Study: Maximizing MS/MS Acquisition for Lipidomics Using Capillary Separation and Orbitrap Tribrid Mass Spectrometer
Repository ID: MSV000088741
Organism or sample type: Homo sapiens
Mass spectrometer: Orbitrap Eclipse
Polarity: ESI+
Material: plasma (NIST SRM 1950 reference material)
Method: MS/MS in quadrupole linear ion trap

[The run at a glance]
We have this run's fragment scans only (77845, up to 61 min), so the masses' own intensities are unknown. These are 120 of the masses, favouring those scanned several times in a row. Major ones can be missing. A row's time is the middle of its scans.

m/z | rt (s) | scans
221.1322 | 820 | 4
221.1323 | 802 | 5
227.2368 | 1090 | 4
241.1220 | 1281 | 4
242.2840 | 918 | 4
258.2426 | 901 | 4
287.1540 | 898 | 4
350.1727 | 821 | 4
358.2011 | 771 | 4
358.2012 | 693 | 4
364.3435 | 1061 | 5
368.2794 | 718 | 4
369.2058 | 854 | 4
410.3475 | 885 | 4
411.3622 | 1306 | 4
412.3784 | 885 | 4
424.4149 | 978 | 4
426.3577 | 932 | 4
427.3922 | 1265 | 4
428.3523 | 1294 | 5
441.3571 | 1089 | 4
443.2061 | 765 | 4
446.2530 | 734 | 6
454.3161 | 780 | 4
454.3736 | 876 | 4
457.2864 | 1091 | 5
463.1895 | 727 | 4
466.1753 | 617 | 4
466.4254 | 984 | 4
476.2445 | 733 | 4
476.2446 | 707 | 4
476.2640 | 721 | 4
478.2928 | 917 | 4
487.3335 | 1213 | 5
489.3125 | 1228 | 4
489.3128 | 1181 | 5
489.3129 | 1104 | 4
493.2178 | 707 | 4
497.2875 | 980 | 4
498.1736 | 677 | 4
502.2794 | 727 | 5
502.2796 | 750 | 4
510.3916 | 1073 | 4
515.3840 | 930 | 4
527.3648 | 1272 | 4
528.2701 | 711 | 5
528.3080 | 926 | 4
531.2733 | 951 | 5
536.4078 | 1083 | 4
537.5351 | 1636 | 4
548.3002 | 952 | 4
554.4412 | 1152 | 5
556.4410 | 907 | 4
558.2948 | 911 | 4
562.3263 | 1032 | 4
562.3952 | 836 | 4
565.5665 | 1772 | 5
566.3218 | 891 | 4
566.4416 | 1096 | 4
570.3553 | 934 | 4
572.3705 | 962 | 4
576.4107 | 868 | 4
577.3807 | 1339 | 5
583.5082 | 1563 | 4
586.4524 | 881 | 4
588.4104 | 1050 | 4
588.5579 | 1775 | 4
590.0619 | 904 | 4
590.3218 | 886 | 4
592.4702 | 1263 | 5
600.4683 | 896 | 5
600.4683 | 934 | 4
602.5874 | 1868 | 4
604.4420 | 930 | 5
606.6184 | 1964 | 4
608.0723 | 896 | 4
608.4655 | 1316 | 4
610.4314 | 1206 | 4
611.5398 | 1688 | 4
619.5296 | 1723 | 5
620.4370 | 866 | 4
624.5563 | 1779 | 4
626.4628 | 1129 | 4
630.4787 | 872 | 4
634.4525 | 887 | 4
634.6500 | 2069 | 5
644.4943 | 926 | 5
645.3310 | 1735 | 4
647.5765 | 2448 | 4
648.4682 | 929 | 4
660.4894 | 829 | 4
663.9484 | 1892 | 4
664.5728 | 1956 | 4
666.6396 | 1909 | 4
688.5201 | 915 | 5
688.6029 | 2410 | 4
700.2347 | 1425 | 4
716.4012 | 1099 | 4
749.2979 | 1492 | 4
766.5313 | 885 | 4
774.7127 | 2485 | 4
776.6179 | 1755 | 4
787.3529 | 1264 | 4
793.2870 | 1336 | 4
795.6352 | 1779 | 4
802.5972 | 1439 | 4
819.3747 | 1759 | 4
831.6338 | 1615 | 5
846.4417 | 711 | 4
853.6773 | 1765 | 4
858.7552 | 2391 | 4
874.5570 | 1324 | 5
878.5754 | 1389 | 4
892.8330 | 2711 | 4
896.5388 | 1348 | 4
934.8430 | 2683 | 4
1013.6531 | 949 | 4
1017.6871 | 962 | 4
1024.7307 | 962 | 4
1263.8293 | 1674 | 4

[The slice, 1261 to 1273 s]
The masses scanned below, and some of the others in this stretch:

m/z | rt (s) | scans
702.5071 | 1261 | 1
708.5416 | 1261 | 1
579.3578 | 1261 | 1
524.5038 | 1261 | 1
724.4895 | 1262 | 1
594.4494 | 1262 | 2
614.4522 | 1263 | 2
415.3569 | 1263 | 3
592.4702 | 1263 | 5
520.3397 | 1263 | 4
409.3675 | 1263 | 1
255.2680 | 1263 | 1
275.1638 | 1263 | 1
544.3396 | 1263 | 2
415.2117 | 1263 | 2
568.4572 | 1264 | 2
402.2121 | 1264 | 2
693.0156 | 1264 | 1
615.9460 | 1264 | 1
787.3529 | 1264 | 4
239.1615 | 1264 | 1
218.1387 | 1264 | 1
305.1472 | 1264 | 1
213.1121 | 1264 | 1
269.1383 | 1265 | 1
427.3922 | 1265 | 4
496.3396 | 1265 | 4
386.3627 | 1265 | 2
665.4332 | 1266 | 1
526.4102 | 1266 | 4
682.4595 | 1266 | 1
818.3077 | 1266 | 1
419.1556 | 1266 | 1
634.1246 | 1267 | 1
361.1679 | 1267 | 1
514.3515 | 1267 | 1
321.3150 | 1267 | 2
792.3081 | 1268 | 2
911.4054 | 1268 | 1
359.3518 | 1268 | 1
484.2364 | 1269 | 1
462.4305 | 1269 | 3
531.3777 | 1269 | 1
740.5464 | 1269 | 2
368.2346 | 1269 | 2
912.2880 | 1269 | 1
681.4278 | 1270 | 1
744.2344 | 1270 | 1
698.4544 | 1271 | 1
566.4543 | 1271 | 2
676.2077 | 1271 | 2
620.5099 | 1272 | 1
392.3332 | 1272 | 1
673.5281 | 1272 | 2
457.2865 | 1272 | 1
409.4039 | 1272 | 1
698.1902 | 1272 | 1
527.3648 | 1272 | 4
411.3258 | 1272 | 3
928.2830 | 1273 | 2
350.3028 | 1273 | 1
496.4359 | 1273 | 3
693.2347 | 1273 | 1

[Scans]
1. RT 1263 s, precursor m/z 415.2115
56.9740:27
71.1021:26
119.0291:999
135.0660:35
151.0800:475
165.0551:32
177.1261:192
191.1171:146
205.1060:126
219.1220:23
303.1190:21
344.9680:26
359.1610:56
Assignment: Ion formula probably C24H31O6+. Some main peaks are unassigned, so the spectrum may be mixed.

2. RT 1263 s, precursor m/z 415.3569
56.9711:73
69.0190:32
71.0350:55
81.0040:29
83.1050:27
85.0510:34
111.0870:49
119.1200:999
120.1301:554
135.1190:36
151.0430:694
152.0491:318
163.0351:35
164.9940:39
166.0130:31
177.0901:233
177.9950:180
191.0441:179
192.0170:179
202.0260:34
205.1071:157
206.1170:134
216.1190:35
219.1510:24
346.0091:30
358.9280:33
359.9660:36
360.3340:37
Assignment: The ion is C28H47O2+. A better scan would help confirm this. Some main peaks are unassigned, so the spectrum may be mixed.

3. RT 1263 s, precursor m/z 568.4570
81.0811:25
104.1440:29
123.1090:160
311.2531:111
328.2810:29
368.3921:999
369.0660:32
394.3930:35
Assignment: Ion formula probably C33H62NO6+. A better scan would help confirm this.

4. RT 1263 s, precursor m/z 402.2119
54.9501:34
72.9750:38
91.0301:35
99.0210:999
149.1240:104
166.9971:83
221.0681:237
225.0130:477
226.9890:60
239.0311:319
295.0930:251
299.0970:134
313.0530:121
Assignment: Likely siloxane background ion. A better scan would help confirm this.

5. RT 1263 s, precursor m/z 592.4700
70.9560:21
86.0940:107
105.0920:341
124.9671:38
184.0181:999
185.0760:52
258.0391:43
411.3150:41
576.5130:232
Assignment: The ion is C32H67NO6P+. A better scan would help confirm this. Some main peaks are unassigned, so the spectrum may be mixed.

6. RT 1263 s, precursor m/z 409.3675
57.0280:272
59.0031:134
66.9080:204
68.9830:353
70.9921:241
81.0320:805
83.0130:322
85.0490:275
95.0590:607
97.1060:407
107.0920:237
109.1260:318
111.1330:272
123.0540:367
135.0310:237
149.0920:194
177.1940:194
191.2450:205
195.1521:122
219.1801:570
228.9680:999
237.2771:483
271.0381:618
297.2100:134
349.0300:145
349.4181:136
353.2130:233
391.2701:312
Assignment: No annotation.

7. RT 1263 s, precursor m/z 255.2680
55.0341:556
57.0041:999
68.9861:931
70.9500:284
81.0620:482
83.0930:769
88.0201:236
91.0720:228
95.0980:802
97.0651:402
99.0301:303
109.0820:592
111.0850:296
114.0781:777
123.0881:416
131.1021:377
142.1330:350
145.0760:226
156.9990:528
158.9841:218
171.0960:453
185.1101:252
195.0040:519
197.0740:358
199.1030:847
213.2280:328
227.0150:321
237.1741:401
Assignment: No confident match or formula.

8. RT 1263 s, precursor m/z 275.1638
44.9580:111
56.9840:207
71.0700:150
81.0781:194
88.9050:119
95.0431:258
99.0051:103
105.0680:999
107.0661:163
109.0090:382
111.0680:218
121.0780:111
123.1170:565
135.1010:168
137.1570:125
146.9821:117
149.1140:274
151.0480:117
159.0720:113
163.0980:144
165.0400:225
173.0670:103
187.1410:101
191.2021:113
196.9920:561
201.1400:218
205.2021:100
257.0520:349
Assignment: No annotation.

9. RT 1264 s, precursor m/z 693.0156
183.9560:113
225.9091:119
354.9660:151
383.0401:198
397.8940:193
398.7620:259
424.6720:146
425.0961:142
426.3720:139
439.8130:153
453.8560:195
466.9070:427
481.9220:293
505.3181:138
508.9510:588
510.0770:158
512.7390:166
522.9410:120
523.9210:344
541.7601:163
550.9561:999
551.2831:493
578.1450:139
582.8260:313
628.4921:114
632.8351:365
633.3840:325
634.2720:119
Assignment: Likely inorganic or metal-containing ion.

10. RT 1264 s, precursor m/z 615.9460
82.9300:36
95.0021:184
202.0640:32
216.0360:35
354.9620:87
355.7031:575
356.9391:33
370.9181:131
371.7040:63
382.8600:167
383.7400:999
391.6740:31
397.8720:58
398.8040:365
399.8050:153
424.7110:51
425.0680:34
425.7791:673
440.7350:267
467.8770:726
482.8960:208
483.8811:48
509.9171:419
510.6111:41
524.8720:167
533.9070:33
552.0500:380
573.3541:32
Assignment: Likely inorganic or metal-containing ion.

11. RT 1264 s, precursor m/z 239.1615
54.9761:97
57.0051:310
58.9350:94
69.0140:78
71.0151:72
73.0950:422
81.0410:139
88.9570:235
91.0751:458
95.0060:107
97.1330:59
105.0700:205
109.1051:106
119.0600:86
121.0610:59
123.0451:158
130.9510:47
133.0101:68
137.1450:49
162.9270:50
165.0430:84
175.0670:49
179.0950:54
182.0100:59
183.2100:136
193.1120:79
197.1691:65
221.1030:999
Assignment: No annotation.

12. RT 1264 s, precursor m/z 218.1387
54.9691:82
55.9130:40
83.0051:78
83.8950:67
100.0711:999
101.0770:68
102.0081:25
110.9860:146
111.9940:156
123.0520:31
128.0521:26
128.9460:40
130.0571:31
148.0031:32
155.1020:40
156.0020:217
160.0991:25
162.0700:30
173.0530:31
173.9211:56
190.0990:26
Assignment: Ion formula probably C10H20NO4+. Some main peaks are unassigned, so the spectrum may be mixed.

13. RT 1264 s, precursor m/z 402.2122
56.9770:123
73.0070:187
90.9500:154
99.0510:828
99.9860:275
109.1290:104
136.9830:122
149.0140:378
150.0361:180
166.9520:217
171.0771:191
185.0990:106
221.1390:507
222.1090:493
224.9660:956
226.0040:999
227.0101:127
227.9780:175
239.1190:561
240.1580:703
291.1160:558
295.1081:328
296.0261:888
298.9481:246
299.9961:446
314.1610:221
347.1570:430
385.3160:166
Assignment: Likely siloxane background ion. A better scan would help confirm this.

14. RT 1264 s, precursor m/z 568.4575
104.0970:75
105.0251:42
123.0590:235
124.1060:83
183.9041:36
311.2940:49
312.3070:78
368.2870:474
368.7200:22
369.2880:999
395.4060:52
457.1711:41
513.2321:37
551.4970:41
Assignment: Ion formula probably C33H62NO6+.

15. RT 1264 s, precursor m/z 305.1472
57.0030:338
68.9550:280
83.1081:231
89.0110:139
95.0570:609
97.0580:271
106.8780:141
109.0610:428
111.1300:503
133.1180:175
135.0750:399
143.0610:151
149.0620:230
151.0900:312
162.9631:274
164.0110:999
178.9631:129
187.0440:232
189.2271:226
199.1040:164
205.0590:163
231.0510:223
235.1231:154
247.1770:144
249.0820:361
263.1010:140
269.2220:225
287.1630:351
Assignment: Ion formula probably C14H22N2NaO4+. Some main peaks are unassigned, so the spectrum may be mixed.

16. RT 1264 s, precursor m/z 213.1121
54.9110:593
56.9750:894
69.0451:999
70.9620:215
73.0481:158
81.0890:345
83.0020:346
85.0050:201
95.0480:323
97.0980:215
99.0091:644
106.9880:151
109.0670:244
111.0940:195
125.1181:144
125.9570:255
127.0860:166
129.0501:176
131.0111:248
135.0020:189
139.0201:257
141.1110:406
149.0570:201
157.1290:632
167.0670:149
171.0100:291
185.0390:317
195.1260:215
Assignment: No confident match or formula.

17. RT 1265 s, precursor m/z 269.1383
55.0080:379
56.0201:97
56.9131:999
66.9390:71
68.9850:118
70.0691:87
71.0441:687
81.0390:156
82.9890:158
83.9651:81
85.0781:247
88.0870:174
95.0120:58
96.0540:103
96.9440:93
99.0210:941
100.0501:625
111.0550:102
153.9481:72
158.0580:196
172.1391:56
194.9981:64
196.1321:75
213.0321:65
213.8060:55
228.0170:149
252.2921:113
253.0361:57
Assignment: Unknown.

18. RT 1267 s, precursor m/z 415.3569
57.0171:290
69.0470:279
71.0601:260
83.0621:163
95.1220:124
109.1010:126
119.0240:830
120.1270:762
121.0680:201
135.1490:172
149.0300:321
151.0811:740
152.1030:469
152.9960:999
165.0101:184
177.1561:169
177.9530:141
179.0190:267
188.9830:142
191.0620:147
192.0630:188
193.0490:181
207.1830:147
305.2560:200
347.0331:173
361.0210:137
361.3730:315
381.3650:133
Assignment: The ion is C28H47O2+. A better scan would help confirm this. Some main peaks are unassigned, so the spectrum may be mixed.

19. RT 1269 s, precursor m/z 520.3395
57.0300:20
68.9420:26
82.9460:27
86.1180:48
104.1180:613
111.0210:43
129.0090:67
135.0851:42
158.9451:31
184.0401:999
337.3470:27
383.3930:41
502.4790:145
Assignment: The ion is C26H51NO7P+. A better scan would help confirm this.

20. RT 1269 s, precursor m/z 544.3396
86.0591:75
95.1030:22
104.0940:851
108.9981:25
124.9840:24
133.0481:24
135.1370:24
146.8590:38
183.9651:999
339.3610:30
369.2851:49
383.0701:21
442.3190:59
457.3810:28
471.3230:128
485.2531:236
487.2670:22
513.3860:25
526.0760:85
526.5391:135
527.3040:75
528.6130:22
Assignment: The ion is C28H51NO7P+. A better scan would help confirm this.

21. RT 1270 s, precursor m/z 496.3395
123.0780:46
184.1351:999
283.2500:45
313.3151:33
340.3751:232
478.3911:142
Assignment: Ion formula probably C24H51NO7P+. Some main peaks are unassigned, so the spectrum may be mixed.

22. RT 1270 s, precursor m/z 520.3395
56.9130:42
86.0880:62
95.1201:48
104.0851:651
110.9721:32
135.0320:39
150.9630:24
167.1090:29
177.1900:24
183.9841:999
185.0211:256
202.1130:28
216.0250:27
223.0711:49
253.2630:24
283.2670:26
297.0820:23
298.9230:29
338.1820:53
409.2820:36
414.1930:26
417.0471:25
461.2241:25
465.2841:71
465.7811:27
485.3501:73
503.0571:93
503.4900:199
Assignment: The ion is C26H51NO7P+. A better scan would help confirm this. Some main peaks are unassigned, so the spectrum may be mixed.

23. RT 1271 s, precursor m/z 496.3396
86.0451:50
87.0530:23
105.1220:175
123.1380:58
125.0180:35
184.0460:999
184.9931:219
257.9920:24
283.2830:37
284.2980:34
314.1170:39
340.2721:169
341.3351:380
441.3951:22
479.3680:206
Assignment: The ion is C24H51NO7P+. A better scan would help confirm this.

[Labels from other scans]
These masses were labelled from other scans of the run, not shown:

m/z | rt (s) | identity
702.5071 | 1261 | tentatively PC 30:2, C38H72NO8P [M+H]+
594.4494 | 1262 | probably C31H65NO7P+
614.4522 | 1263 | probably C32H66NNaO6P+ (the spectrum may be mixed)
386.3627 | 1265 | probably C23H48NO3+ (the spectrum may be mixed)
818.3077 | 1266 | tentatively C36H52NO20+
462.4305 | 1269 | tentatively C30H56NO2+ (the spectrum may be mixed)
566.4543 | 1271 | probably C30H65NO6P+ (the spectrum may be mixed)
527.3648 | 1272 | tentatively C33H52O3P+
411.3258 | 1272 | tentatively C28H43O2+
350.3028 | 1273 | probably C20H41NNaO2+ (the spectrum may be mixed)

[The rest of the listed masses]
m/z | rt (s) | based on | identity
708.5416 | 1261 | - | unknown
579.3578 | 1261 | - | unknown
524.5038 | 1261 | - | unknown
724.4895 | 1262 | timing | probably [M+Na]+ of the molecule that gives 702.5071 (tentatively PC 30:2)
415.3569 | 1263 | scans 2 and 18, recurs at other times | probably C28H47O2+ (the spectrum may be mixed) (perhaps background, or a peak's tail)
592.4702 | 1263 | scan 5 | probably C32H67NO6P+ (the spectrum may be mixed)
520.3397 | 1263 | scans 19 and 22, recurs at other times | probably C26H51NO7P+ (perhaps background, or a peak's tail)
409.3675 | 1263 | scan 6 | unknown
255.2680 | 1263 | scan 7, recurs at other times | unknown (perhaps background, or a peak's tail)
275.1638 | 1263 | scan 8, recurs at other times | unknown (perhaps background, or a peak's tail)
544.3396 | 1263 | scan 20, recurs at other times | probably C28H51NO7P+ (perhaps background, or a peak's tail)
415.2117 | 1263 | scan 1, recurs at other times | tentatively C24H31O6+ (the spectrum may be mixed) (perhaps background, or a peak's tail)
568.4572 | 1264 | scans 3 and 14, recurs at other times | tentatively C33H62NO6+ (perhaps background, or a peak's tail)
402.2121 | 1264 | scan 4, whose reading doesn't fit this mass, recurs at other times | unknown (perhaps background, or a peak's tail)
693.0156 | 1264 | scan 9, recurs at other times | probably an inorganic or metal-containing ion (perhaps background, or a peak's tail)
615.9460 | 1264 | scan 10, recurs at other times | probably an inorganic or metal-containing ion (perhaps background, or a peak's tail)
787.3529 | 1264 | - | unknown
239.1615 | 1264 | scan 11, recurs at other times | unknown (perhaps background, or a peak's tail)
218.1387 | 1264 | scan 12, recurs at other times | tentatively C10H20NO4+ (the spectrum may be mixed) (perhaps background, or a peak's tail)
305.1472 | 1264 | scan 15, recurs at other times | tentatively C14H22N2NaO4+ (the spectrum may be mixed) (perhaps background, or a peak's tail)
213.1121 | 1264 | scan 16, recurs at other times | unknown (perhaps background, or a peak's tail)
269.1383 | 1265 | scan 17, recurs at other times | unknown (perhaps background, or a peak's tail)
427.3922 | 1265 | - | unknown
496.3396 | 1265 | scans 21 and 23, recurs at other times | tentatively C24H51NO7P+ (the spectrum may be mixed) (perhaps background, or a peak's tail)
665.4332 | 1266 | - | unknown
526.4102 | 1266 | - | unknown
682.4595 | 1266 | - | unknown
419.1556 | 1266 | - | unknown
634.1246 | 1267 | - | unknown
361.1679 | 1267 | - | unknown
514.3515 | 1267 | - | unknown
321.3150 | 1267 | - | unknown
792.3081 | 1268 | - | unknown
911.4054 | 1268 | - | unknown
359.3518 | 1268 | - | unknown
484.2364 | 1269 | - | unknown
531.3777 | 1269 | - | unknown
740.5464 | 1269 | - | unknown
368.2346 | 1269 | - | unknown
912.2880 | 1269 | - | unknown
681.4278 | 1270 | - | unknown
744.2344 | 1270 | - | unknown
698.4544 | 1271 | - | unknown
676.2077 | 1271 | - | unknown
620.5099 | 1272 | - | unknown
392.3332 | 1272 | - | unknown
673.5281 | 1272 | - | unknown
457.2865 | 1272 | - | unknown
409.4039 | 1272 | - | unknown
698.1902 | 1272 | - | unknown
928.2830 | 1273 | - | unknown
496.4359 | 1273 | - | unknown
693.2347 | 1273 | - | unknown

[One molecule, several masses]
- At 1261 s, 2 masses probably come from one molecule, tentatively PC 30:2 (C38H72NO8P): 702.5071 [M+H]+ and 724.4895 [M+Na]+.